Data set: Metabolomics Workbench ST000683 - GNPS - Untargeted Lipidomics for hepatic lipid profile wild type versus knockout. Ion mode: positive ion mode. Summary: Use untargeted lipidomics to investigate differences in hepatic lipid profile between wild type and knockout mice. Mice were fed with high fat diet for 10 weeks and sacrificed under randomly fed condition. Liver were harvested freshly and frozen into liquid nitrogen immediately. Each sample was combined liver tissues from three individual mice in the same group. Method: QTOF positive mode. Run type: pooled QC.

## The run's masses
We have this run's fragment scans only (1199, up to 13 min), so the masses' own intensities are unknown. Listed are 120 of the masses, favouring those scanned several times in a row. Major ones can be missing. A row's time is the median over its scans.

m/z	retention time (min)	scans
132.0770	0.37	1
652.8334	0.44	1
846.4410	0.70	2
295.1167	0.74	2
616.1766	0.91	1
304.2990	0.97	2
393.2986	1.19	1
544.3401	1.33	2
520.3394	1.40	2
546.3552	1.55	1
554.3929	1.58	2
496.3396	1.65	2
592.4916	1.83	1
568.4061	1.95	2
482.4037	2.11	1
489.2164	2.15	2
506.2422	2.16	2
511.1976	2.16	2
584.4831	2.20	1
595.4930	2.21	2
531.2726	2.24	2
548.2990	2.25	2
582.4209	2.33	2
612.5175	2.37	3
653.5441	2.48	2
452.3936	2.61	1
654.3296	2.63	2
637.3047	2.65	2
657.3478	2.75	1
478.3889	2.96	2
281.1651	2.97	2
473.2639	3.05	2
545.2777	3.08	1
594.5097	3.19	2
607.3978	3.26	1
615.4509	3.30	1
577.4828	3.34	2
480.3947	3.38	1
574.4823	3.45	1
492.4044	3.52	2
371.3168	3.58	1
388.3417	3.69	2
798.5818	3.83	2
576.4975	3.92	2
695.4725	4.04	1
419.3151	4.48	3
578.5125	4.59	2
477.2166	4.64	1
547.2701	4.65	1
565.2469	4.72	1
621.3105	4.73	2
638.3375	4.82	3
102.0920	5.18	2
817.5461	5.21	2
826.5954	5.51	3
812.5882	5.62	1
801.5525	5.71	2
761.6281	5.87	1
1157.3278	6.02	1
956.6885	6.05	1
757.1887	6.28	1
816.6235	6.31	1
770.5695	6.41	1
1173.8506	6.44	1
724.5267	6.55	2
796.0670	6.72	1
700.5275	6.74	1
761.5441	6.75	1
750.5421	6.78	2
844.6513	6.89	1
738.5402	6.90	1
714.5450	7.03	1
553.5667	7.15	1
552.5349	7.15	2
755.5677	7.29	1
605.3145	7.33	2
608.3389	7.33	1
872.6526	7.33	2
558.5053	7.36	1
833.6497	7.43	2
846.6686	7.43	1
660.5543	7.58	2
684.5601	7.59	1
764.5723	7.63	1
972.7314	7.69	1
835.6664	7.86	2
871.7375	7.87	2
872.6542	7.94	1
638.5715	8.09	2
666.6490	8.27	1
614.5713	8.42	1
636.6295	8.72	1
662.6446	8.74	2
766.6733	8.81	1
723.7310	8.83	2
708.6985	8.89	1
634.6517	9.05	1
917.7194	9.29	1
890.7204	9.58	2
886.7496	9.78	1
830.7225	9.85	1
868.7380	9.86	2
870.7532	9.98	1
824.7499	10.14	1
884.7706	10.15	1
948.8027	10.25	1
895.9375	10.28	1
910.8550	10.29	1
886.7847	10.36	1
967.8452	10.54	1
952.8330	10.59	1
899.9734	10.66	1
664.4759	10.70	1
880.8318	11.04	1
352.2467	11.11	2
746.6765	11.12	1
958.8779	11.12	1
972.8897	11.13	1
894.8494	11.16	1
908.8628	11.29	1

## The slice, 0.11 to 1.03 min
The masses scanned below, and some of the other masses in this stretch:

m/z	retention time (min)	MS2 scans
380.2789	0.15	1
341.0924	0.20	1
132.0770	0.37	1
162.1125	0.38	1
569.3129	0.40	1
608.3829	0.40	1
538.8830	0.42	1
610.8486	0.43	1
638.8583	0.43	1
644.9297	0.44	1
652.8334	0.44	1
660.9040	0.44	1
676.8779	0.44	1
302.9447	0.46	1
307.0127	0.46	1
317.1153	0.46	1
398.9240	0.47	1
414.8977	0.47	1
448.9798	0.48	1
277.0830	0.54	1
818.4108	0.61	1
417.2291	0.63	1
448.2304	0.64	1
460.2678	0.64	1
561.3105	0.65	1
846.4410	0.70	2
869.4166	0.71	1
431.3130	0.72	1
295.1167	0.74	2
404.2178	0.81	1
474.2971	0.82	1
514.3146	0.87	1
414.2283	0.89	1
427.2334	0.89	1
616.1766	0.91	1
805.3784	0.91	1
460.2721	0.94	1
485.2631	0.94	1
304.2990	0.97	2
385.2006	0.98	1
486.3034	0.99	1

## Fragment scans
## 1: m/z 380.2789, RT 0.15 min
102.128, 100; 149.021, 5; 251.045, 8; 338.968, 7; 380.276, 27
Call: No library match. Candidate ion formulas, none certain: C22H38NO4+, score 0.18. Low-mass fragments fit 102.128 C6H16N+.

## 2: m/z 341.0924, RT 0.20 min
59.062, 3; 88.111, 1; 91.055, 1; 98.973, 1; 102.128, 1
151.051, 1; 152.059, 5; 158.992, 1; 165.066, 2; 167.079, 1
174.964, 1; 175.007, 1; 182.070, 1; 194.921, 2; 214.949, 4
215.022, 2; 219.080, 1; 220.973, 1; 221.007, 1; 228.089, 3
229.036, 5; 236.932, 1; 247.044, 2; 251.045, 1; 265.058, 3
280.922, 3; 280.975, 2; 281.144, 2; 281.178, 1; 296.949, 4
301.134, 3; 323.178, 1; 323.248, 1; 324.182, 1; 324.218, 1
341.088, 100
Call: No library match. Formula: undetermined. Low-mass fragments fit 102.128 C6H16N+, 91.055 C7H7+.

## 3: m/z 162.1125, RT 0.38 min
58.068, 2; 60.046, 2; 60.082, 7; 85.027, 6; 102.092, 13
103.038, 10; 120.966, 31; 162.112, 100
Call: Ion formula C7H16NO3+; adduct and structure open.

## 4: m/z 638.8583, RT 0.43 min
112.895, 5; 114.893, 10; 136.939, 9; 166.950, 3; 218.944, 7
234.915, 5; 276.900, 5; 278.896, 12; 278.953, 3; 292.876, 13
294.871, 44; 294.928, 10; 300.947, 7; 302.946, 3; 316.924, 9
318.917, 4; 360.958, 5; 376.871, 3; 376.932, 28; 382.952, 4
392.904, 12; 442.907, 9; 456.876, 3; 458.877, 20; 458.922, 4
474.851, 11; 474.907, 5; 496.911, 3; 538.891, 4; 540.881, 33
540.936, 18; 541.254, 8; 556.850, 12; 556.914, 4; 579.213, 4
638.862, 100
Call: Likely inorganic or metal-containing ion. Confidence 0.80.

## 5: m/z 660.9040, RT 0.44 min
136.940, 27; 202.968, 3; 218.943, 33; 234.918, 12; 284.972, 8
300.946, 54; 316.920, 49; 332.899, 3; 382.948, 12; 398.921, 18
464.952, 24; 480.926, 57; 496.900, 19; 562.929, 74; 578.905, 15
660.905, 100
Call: Likely inorganic or metal-containing ion. Confidence 0.80.

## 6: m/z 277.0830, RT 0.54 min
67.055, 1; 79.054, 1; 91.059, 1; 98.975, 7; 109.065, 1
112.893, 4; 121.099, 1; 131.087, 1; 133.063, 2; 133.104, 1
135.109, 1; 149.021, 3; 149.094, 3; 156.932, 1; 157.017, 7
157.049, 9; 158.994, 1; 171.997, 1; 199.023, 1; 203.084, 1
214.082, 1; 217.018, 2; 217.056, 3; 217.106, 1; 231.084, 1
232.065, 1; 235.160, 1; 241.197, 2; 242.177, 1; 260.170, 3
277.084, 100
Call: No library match. Formula: undetermined. Precursor loses C2H2O3 to 203.084. Low-mass fragments fit 79.054 C6H7+, 67.055 C5H7+.

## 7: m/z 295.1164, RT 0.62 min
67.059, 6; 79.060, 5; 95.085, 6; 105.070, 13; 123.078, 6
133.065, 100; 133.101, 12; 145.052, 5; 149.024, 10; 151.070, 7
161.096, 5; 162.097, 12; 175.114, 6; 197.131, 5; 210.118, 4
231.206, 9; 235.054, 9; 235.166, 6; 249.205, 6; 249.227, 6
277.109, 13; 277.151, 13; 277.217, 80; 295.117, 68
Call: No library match. Formula: undetermined. Low-mass fragments fit 133.101 C10H13+, 105.070 C8H9+, 95.085 C7H11+.

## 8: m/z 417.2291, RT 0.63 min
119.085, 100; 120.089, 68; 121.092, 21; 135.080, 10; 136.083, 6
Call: Tentative composition C24H33O6+. This spectrum alone may not be enough to confirm it. Confidence 0.57.
Fragment ions: 119.085 = C9H11+ | 135.080 = C9H11O+

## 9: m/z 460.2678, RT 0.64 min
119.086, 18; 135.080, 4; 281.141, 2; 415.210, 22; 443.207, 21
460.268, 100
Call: Tentative composition C26H38NO6+. Confidence 0.59.
Fragment ions: 119.086 = C9H11+ | 135.080 = C9H11O+ | 415.210 = C24H31O6+ (loss of C2H7N) | 460.268 = C26H38NO6+ precursor

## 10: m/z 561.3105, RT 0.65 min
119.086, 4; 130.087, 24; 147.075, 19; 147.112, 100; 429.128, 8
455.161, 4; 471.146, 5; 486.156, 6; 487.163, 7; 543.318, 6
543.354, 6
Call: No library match. Formula: undetermined. Low-mass fragments fit 147.112 C6H15N2O2+, 130.087 C6H12NO2+.

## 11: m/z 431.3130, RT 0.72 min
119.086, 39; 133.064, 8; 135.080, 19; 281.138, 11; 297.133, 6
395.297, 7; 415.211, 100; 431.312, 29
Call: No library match. Formula: undetermined. Low-mass fragments fit 135.080 C9H11O+, 119.086 C9H11+.

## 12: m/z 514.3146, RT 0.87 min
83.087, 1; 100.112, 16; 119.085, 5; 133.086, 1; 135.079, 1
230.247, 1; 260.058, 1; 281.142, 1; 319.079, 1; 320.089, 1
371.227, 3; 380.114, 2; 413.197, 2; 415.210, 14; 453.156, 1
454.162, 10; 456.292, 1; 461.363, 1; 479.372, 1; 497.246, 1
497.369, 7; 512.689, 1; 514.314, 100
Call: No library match. Formula: undetermined. Low-mass fragments fit 119.085 C9H11+, 100.112 C6H14N+.

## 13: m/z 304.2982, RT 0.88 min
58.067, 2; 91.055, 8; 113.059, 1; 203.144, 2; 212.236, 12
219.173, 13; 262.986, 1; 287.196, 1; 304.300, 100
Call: Tentatively Benzododecinium, CCCCCCCCCCCC[N+](C)(C)Cc1ccccc1 or a related isomer (C21H38N, [M]+). Confidence 0.62. Class: Benzene and substituted derivatives.
Fragment ions: 91.055 = C7H7+ | 212.236 = C14H30N+ (loss of C7H8) | 304.300 = C21H38N+ precursor

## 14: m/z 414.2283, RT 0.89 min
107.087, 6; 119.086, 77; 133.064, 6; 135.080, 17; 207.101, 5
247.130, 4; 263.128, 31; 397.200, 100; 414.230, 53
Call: Ion C24H32NO5+, likely [M+NH4]+ of C24H28O5; structure open. Confidence 0.88.
Fragment ions: 119.086 = C9H11+ | 133.064 = C9H9O+ | 135.080 = C9H11O+ | 207.101 = C12H15O3+ | 263.128 = C15H19O4+ | 397.200 = C24H29O5+ (loss of NH3) | 414.230 = C24H32NO5+ precursor

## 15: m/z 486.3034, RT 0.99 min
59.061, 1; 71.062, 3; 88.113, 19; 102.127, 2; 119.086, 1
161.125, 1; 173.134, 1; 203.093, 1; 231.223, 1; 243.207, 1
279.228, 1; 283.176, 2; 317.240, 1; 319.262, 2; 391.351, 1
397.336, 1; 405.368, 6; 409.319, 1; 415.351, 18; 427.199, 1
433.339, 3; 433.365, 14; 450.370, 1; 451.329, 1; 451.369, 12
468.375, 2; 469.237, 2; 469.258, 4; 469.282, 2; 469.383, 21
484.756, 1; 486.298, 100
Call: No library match. Formula: undetermined. Low-mass fragments fit 119.086 C9H11+, 102.127 C6H16N+.

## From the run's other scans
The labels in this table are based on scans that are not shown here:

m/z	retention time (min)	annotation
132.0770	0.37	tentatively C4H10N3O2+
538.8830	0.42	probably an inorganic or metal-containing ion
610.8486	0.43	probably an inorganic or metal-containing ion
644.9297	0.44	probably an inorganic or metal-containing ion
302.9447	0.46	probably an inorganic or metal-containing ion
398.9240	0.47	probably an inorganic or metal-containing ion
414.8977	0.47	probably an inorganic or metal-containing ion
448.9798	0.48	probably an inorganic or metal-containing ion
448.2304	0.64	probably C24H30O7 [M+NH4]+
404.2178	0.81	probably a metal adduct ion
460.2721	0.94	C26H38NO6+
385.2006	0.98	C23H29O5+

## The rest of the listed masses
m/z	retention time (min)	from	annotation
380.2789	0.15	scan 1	no label
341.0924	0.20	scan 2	no label
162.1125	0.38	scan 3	probably C7H16NO3+
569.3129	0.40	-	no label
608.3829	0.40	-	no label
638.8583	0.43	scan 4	probably an inorganic or metal-containing ion
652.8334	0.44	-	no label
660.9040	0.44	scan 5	probably an inorganic or metal-containing ion
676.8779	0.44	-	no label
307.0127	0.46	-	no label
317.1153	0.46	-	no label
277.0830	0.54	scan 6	no label
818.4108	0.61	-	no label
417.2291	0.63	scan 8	tentatively C24H33O6+
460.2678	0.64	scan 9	tentatively C26H38NO6+
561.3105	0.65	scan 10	no label
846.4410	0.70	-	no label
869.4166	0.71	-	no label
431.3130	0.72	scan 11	no label
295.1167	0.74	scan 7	no label
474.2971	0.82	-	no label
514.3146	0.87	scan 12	no label
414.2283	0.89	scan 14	probably C24H28O5 [M+NH4]+
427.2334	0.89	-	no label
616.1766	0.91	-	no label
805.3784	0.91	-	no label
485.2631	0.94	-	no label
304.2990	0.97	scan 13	tentatively Benzododecinium or an isomer, C21H38N [M]+, usually a lab contaminant
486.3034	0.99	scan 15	no label